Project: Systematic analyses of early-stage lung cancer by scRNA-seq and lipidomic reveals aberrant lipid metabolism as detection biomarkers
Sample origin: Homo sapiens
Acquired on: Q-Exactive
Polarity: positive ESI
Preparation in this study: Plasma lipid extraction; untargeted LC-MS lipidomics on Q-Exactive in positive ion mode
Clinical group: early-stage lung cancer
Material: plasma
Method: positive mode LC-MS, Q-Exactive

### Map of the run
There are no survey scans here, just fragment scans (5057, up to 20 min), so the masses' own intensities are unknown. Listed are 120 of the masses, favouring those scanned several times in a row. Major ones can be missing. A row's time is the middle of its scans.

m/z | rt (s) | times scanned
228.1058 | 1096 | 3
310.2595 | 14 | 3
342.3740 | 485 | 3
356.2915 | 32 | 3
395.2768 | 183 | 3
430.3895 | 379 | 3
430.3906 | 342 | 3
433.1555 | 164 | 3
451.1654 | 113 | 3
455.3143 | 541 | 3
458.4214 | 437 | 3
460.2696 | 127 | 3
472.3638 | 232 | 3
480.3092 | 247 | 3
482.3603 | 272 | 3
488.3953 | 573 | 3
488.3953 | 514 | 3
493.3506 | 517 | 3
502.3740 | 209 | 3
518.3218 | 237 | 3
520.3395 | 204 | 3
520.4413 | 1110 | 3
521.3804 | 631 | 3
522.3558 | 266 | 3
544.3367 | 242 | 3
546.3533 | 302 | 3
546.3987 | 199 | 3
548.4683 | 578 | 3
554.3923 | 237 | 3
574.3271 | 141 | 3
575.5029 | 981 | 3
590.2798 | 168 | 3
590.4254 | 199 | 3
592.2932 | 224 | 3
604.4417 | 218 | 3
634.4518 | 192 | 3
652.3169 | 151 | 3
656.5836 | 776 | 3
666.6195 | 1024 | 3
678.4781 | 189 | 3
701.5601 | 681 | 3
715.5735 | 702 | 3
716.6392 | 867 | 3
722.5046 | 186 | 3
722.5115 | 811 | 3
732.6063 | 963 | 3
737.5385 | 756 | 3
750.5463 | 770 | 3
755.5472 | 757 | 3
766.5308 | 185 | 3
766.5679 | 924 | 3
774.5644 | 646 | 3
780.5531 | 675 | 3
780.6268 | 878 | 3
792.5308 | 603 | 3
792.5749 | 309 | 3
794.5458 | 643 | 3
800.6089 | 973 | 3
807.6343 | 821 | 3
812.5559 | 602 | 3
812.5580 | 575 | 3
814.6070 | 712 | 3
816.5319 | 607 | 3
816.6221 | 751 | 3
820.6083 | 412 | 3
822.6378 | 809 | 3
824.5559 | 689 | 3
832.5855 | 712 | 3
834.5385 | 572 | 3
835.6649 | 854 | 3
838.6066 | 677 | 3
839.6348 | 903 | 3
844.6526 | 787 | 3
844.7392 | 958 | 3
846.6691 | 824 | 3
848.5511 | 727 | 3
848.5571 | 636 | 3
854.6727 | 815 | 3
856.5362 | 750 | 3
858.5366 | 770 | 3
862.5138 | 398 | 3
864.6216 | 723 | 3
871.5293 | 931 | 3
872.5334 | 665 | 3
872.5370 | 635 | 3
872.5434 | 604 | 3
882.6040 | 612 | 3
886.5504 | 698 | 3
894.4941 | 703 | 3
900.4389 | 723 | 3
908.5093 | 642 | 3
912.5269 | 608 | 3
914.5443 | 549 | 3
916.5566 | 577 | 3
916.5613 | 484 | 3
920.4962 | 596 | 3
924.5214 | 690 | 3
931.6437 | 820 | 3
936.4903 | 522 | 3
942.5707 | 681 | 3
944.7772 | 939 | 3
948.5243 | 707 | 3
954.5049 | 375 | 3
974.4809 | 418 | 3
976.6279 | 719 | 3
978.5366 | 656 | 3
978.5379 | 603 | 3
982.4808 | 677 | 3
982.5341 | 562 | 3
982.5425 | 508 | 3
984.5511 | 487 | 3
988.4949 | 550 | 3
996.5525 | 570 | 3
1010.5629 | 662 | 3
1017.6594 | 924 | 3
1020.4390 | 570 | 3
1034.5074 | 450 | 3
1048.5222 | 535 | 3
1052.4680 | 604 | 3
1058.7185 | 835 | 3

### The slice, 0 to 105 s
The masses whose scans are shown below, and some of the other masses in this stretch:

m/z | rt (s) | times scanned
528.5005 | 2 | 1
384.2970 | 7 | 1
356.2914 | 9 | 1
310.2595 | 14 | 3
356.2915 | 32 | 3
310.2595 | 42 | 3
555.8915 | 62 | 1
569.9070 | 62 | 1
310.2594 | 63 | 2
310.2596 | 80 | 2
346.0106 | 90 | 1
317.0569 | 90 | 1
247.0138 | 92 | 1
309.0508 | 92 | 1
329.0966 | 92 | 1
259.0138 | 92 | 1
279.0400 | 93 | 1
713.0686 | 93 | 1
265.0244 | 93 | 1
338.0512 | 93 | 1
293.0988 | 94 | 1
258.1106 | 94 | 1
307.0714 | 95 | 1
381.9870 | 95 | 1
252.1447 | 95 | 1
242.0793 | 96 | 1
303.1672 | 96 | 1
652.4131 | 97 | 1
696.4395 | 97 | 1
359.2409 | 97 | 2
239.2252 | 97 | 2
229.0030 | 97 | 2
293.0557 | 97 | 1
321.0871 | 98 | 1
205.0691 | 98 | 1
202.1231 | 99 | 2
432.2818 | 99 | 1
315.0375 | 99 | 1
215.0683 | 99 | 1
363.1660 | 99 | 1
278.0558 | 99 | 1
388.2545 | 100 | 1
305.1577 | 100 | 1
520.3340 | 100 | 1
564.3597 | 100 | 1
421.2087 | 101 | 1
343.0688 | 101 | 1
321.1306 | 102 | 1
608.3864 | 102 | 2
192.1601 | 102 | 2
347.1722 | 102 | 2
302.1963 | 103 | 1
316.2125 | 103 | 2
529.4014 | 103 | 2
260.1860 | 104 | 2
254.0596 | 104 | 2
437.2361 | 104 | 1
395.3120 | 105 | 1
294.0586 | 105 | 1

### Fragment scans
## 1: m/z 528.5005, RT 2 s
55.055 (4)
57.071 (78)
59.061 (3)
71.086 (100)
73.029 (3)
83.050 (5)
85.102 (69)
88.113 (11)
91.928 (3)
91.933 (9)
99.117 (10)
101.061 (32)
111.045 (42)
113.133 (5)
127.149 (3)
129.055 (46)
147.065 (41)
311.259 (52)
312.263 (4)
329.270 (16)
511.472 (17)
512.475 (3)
C32H66NO4+; most likely C32H62O4 as [M+NH4]+. No structure assigned. Likely class: Fatty Acyls.
Ranked candidates for C32H62O4 [M+NH4]+:
bis(11-methyldodecyl) hexanedioate, CC(C)CCCCCCCCCCOC(=O)CCCCC(=O)OCCCCCCCCCCC(C)C 16%
ditridecyl hexanedioate, CCCCCCCCCCCCCOC(=O)CCCCC(=O)OCCCCCCCCCCCCC 12%
something else 72%
Fragment ions:
55.055 C4H7+
57.071 C4H9+
71.086 C5H11+
83.050 C5H7O+
85.102 C6H13+
99.117 C7H15+
101.061 C5H9O2+
111.045 C6H7O2+
113.133 C8H17+
129.055 C6H9O3+
147.065 C6H11O4+
329.270 C19H37O4+
511.472 C32H63O4+

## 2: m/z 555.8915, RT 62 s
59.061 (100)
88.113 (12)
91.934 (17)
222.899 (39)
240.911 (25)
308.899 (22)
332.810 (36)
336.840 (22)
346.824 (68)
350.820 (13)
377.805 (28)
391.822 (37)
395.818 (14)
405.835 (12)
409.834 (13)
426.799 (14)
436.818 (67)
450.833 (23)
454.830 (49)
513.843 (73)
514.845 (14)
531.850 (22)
Likely inorganic or metal-containing ion.

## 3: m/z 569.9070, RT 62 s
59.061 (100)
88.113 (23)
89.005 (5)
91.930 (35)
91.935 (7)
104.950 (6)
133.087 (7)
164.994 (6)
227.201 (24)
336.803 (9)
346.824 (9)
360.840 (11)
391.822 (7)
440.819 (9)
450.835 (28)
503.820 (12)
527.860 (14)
Fragments with one fitting formula: 88.113 C5H14N+, 59.061 C2H7N2+.

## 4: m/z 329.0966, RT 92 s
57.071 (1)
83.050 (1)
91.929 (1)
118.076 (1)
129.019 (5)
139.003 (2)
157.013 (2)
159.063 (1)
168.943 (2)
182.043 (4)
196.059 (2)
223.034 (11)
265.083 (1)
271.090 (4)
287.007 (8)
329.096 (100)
C11H18N2NaO8+; most likely C11H18N2O8 as [M+Na]+. No structure assigned. Likely class: Carboxylic acids and derivatives. This ion alone may not settle the call.
Fragment ions:
57.071 C4H9+
83.050 C5H7O+
129.019 C5H5O4+
157.013 C6H5O5+
159.063 C5H12NaO4+
182.043 C6H9NNaO4+
196.059 C7H11NNaO4+
223.034 C7H8N2NaO5+
271.090 C9H16N2NaO6+
329.096 C11H18N2NaO8+ (precursor)

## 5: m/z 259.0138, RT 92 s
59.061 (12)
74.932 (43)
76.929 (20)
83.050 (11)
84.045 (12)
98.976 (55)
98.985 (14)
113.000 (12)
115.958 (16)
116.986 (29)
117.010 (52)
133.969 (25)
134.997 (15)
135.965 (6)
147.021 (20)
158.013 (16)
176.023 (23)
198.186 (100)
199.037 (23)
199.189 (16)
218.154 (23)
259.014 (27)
Fragments with one fitting formula: 84.045 C4H6NO+, 83.050 C5H7O+.

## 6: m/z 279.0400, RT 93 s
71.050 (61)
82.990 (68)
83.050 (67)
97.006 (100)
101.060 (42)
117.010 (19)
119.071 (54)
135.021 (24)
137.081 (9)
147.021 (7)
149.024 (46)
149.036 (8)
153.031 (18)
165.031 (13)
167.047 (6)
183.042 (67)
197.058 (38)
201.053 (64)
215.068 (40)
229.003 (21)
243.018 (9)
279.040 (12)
Best ion formula, uncertain: C8H17KO6P+. This ion alone may not settle the call.
Fragment ions:
71.050 C4H7O+
83.050 C5H7O+
101.060 C5H9O2+
119.071 C5H11O3+
167.047 C5H12O4P+
229.003 C7H11KO4P+
243.018 C8H13KO4P+
279.040 C8H17KO6P+ (precursor)

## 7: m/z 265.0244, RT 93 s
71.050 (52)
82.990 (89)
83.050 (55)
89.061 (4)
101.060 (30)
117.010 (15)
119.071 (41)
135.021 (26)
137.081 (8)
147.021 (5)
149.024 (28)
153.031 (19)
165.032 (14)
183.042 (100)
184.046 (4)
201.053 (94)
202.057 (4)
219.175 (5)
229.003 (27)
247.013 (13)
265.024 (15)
Likely OCC(CO)(COP(O)O)COP(O)O (C5H14O8P2, [M+H]+).
Ranked candidates for C5H14O8P2 [M+H]+:
OCC(CO)(COP(O)O)COP(O)O 75%
something else 25%
Fragment ions:
71.050 C4H7O+
82.990 H4O3P+
83.050 C5H7O+
89.061 C4H9O2+
101.060 C5H9O2+
119.071 C5H11O3+
135.021 C4H8O3P+
137.081 C5H13O4+
153.031 C4H10O4P+
165.032 C5H10O4P+
183.042 C5H12O5P+ (piece *CC(CO)(CO)COP(O)O)
229.003 C5H11O6P2+
265.024 C5H15O8P2+ (precursor)

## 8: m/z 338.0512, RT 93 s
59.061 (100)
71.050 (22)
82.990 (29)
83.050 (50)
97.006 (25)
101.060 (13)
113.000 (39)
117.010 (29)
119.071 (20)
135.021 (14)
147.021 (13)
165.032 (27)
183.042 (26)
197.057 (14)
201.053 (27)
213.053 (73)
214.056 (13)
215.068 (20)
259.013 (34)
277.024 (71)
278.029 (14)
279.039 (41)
Likely metal adduct ion.

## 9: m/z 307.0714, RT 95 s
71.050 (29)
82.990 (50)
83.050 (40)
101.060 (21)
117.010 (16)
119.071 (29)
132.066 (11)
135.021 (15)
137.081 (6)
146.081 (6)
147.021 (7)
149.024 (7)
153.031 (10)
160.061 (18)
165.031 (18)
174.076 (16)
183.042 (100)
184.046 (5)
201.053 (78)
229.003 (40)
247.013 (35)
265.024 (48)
Fragments with one fitting formula: 146.081 C6H12NO3+, 132.066 C5H10NO3+, 119.071 C5H11O3+, 71.050 C4H7O+.

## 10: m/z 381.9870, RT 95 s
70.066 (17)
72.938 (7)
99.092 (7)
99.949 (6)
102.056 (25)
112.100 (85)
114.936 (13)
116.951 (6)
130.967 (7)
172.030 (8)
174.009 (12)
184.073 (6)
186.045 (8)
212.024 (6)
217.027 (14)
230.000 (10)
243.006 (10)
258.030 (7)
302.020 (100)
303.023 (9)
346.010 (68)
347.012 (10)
Reads as iron adduct ion (FeC13H12NO9+).

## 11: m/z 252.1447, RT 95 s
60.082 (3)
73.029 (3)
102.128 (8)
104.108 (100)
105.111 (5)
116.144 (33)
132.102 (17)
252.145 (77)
C10H22NO6+; most likely C10H22NO6 as [M]+. No structure assigned.
Ranked candidates for C10H22NO6 [M]+:
C[N+](C)(C)CCOC(=O)C(O)C(O)C(O)CO (in silico) 20%
something else 80%
Fragment ions:
102.128 C6H16N+
104.108 C5H14NO+
116.144 C7H18N+
132.102 C6H14NO2+
252.145 C10H22NO6+ (precursor)

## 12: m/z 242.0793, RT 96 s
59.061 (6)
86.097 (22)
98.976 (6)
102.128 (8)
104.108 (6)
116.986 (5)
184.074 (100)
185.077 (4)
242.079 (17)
Best ion formula, uncertain: C7H17NO6P+.
Ranked candidates for C7H17NO6P [M+H]+:
C[N+](C)(C)CCOP(=O)(O)OCC(=O)O 38%
something else 62%
Fragment ions:
86.097 C5H12N+
102.128 C6H16N+
104.108 C5H14NO+
242.079 C7H17NO6P+ (precursor)

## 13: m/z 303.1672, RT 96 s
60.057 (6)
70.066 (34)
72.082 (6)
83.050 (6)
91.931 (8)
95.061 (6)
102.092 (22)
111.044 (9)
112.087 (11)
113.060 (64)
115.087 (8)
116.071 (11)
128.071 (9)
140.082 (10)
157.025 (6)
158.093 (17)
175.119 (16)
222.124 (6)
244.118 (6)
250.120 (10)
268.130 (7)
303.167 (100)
C12H23N4O5+; most likely C12H22N4O5 as [M+H]+. No structure assigned. Likely class: Carboxylic acids and derivatives.
Fragment ions:
70.066 C4H8N+
72.082 C4H10N+
83.050 C5H7O+
95.061 C5H7N2+
102.092 C5H12NO+
111.044 C6H7O2+
112.087 C5H10N3+
113.060 C6H9O2+
115.087 C5H11N2O+
116.071 C5H10NO2+
128.071 C6H10NO2+
140.082 C6H10N3O+
157.025 C5H5N2O4+
158.093 C6H12N3O2+
175.119 C6H15N4O2+
222.124 C11H16N3O2+
250.120 C12H16N3O3+
268.130 C12H18N3O4+
303.167 C12H23N4O5+ (precursor)

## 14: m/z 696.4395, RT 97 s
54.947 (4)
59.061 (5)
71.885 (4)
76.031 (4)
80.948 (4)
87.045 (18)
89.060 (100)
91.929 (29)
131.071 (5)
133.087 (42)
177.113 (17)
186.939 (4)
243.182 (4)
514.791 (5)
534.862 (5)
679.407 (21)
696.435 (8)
Likely HO-PEG15-OH, OCCOCCOCCOCCOCCOCCOCCOCCOCCOCCOCCOCCOCCOCCOCCO (C30H62O16, [M+NH4]+). Likely class: Organooxygen compounds.
Ranked candidates for C30H62O16 [M+NH4]+:
HO-PEG15-OH, OCCOCCOCCOCCOCCOCCOCCOCCOCCOCCOCCOCCOCCOCCOCCO 85%
something else 15%
Fragment ions:
87.045 C4H7O2+
89.060 C4H9O2+ (piece *CCOCCO)
131.071 C6H11O3+
133.087 C6H13O3+ (piece *CCOCCOCCO)
177.113 C8H17O4+ (piece *CCOCCOCCOCCO)
696.435 C30H66NO16+ (precursor)

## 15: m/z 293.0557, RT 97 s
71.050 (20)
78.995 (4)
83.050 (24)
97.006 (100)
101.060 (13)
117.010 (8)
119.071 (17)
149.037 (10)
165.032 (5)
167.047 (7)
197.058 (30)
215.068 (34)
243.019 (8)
C7H19O8P2+; most likely C7H18O8P2 as [M+H]+. No structure assigned. Likely class: Organic phosphonic acids and derivatives. This scan alone may not settle the call.
Ranked candidates for C7H18O8P2 [M+H]+:
CP(=O)(O)OCC(CO)(CO)COP(C)(=O)O 37%
something else 63%
Fragment ions:
71.050 C4H7O+
83.050 C5H7O+
97.006 CH6O3P+
101.060 C5H9O2+
119.071 C5H11O3+
149.037 C5H10O3P+
165.032 C5H10O4P+
167.047 C5H12O4P+
197.058 C6H14O5P+
243.019 C6H13O6P2+

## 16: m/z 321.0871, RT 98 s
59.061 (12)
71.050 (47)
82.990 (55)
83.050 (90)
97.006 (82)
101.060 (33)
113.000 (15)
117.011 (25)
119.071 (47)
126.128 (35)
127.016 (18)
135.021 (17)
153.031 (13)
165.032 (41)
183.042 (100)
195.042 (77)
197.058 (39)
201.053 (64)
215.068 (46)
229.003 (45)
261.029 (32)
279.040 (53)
Best ion formula, uncertain: C9H23O8P2+.
Ranked candidates for C9H22O8P2 [M+H]+:
COP(O)OCC(CO)(CO)COP(O)OC(C)C (in silico) 17%
something else 83%
Fragment ions:
71.050 C4H7O+
82.990 H4O3P+
83.050 C5H7O+
97.006 CH6O3P+
101.060 C5H9O2+
113.000 CH6O4P+
119.071 C5H11O3+
127.016 C2H8O4P+
135.021 C4H8O3P+
153.031 C4H10O4P+
165.032 C5H10O4P+
183.042 C5H12O5P+
195.042 C6H12O5P+
197.058 C6H14O5P+
261.029 C6H15O7P2+
279.040 C6H17O8P2+

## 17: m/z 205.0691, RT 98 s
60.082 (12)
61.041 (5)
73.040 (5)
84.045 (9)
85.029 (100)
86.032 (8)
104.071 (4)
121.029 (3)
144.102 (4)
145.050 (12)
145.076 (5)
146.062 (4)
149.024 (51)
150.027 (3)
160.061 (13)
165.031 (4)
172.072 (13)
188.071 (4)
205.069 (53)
Likely Mannitol, OCC(O)C(O)C(O)C(O)CO or a close isomer (C6H14O6, [M+Na]+). Likely class: Organooxygen compounds. This scan alone may not settle the call.
Fragment ions:
85.029 C4H5O2+
145.050 C6H9O4+
205.069 C6H14NaO6+ (precursor)

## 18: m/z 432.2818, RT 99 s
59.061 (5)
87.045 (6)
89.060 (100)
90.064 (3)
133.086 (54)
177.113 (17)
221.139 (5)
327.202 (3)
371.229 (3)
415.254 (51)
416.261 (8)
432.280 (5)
Likely Nonaethylene glycol, OCCOCCOCCOCCOCCOCCOCCOCCOCCO (C18H38O10, [M+NH4]+). Likely class: Organooxygen compounds.
Ranked candidates for C18H38O10 [M+NH4]+:
Nonaethylene glycol, OCCOCCOCCOCCOCCOCCOCCOCCOCCO 87%
something else 13%
Fragment ions:
87.045 C4H7O2+
89.060 C4H9O2+ (piece *CCOCCO)
133.086 C6H13O3+ (piece *CCOCCOCCO)
177.113 C8H17O4+ (piece *CCOCCOCCOCCO)
221.139 C10H21O5+ (piece *CCOCCOCCOCCOCCO)
415.254 C18H39O10+
432.280 C18H42NO10+ (precursor)

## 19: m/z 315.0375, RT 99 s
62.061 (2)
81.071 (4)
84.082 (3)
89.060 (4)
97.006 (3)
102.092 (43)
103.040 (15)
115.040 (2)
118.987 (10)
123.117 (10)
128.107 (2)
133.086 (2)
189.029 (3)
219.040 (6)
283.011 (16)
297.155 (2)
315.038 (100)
Comes out with scan 15, and the two masses fit one molecule, C7H18O8P2, as [M+H]+ there and [M+Na]+ here. So this ion is probably C7H18NaO8P2+.

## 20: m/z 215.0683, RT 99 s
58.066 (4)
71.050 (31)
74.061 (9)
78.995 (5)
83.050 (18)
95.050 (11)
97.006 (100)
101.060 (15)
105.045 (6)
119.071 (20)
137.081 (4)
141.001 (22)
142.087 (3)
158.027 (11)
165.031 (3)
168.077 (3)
C6H16O6P+; most likely C6H15O6P as [M+H]+. No structure assigned.
Ranked candidates for C6H15O6P [M+H]+:
CP(=O)(O)OCC(CO)(CO)CO (in silico) 19%
CC(O)(CO)C(O)COP(C)(=O)O 3%
something else 78%
Fragment ions:
71.050 C4H7O+
83.050 C5H7O+
95.050 C6H7O+
97.006 CH6O3P+
101.060 C5H9O2+
119.071 C5H11O3+

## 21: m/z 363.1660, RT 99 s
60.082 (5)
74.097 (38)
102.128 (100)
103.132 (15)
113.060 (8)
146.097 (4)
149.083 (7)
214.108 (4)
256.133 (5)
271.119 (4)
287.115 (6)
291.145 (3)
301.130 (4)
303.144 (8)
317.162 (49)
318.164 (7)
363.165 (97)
Best ion formula, uncertain: C16H27O9+. This ion alone may not settle the call. Much of the strong signal is not assigned to this ion.

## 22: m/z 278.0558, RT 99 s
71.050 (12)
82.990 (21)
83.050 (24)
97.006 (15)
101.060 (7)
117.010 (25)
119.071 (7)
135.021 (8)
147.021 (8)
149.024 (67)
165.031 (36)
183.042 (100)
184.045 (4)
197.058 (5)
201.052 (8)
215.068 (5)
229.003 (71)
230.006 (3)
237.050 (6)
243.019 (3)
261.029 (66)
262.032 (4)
Best ion formula, uncertain: C6H18NO7P2+.
Fragment ions:
71.050 C4H7O+
82.990 H4O3P+
83.050 C5H7O+
97.006 CH6O3P+
101.060 C5H9O2+
119.071 C5H11O3+
135.021 C4H8O3P+
147.021 C5H8O3P+
165.031 C5H10O4P+
229.003 C5H11O6P2+
261.029 C6H15O7P2+

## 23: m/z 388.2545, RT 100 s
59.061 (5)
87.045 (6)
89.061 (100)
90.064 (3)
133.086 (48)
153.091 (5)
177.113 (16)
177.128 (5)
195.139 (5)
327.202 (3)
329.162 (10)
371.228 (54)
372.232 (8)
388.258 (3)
Likely Octaethylene glycol, OCCOCCOCCOCCOCCOCCOCCOCCO (C16H34O9, [M+NH4]+). Likely class: Organooxygen compounds.
Ranked candidates for C16H34O9 [M+NH4]+:
Octaethylene glycol, OCCOCCOCCOCCOCCOCCOCCOCCO 89%
something else 11%
Fragment ions:
87.045 C4H7O2+
89.061 C4H9O2+ (piece *CCOCCO)
133.086 C6H13O3+ (piece *CCOCCOCCO)
153.091 C9H13O2+
177.113 C8H17O4+ (piece *CCOCCOCCOCCO)
177.128 C12H17O+
195.139 C12H19O2+
371.228 C16H35O9+
388.258 C16H38NO9+ (precursor)

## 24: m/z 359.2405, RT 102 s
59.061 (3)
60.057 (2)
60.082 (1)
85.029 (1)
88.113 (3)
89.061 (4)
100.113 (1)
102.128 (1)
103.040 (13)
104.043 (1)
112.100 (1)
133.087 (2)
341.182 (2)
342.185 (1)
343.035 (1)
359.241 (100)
C17H36NaO6+; most likely C17H36O6 as [M+Na]+. No structure assigned. Likely class: Organooxygen compounds. This ion alone may not settle the call.
Fragment ions:
85.029 C4H5O2+
89.061 C4H9O2+
103.040 C4H7O3+
133.087 C6H13O3+
359.241 C17H36NaO6+ (precursor)

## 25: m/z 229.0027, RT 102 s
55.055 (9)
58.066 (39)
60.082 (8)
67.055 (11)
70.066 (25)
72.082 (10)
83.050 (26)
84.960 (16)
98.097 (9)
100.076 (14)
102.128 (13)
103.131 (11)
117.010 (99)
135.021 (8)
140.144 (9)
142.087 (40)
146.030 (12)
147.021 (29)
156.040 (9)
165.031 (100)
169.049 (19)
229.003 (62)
Appears at about the same time as scan 7, and together they fit one molecule, C5H14O8P2, as [M+H]+ there and [M+H-2H2O]+ here. From this scan alone: No annotation.

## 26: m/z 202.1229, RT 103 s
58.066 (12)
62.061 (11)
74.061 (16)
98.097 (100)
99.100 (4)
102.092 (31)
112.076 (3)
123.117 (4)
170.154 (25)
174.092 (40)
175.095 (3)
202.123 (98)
C13H16NO+; most likely C13H15NO as [M+H]+. No structure assigned. This scan alone may not settle the call.
Ranked candidates for C13H15NO [M+H]+:
6-ethoxy-2,4-dimethylquinoline, CCOc1ccc2nc(C)cc(C)c2c1 41%
something else 59%
Fragment ions:
58.066 C3H8N+
62.061 C2H8NO+
74.061 C3H8NO+
98.097 C6H12N+
102.092 C5H12NO+
174.092 C11H12NO+
202.123 C13H16NO+ (precursor)

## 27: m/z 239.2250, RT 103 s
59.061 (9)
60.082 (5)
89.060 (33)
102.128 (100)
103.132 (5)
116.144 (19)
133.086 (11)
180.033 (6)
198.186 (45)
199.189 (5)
Fragments with one fitting formula: 116.144 C7H18N+, 102.128 C6H16N+, 59.061 C2H7N2+.

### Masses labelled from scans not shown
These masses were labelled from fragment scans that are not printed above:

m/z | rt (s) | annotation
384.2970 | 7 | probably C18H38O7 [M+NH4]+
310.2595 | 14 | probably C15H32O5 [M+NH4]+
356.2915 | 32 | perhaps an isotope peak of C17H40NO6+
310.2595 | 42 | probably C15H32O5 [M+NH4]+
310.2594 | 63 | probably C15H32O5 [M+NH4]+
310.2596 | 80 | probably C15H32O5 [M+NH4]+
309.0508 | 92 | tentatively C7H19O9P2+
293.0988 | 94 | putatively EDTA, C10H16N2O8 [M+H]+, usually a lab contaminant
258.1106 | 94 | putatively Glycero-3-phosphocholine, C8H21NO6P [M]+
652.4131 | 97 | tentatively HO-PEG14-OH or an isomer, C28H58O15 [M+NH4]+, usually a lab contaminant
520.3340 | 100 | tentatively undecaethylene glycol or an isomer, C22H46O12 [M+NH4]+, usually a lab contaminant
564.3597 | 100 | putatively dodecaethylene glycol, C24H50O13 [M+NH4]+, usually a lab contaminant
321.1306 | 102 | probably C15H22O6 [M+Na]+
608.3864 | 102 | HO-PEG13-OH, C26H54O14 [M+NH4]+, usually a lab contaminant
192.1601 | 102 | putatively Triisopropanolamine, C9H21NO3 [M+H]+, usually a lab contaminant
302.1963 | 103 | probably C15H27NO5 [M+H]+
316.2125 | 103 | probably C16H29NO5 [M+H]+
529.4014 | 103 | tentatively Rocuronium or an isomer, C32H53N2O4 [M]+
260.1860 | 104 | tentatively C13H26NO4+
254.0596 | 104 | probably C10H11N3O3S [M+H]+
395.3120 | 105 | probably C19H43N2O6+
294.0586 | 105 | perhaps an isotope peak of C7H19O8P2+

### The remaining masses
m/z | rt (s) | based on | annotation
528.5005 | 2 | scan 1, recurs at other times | probably C32H62O4 [M+NH4]+ (perhaps background, or a peak's tail)
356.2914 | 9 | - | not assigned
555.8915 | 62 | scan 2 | probably an inorganic or metal-containing ion
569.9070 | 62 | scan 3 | not assigned
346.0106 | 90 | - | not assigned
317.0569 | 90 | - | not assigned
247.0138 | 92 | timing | probably [M+H-H2O]+ of the molecule that gives 265.0244 (likely OCC(CO)(COP(O)O)COP(O)O)
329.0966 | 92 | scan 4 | probably C11H18N2O8 [M+Na]+
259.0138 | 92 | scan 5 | not assigned
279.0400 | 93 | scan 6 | tentatively C8H17KO6P+
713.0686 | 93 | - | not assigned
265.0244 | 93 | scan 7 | likely OCC(CO)(COP(O)O)COP(O)O, C5H14O8P2 [M+H]+
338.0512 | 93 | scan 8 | probably a metal adduct ion
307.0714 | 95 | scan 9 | not assigned
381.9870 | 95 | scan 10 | probably an iron adduct ion
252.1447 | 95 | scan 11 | probably C10H22NO6 [M]+
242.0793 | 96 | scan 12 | tentatively C7H17NO6P+
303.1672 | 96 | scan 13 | probably C12H22N4O5 [M+H]+
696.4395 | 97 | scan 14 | likely HO-PEG15-OH, C30H62O16 [M+NH4]+, usually a lab contaminant
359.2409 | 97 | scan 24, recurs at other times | probably C17H36O6 [M+Na]+ (perhaps background, or a peak's tail)
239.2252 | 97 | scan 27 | not assigned
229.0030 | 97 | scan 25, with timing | probably [M+H-2H2O]+ of the molecule that gives 265.0244 (likely OCC(CO)(COP(O)O)COP(O)O)
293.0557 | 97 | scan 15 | probably C7H18O8P2 [M+H]+
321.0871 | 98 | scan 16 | tentatively C9H23O8P2+
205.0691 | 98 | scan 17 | likely Mannitol or an isomer, C6H14O6 [M+Na]+
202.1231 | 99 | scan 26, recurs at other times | probably C13H15NO [M+H]+ (perhaps background, or a peak's tail)
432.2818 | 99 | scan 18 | likely Nonaethylene glycol, C18H38O10 [M+NH4]+, usually a lab contaminant
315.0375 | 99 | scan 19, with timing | probably [M+Na]+ of the molecule that gives 293.0557 (C7H18O8P2)
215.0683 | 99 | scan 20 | probably C6H15O6P [M+H]+
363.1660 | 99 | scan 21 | tentatively C16H27O9+ (the spectrum may be mixed)
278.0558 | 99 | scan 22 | tentatively C6H18NO7P2+
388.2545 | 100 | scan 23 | likely Octaethylene glycol, C16H34O9 [M+NH4]+, usually a lab contaminant
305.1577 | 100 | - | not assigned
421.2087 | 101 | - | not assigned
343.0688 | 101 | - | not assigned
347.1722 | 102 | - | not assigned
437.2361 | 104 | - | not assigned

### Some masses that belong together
- At 93 s, 3 masses probably come from one molecule, likely OCC(CO)(COP(O)O)COP(O)O (C5H14O8P2): 265.0244 [M+H]+, 247.0138 [M+H-H2O]+ and 229.0030 [M+H-2H2O]+.
- At 97 s, 2 masses probably come from one molecule, C7H18O8P2: 293.0557 [M+H]+ and 315.0375 [M+Na]+.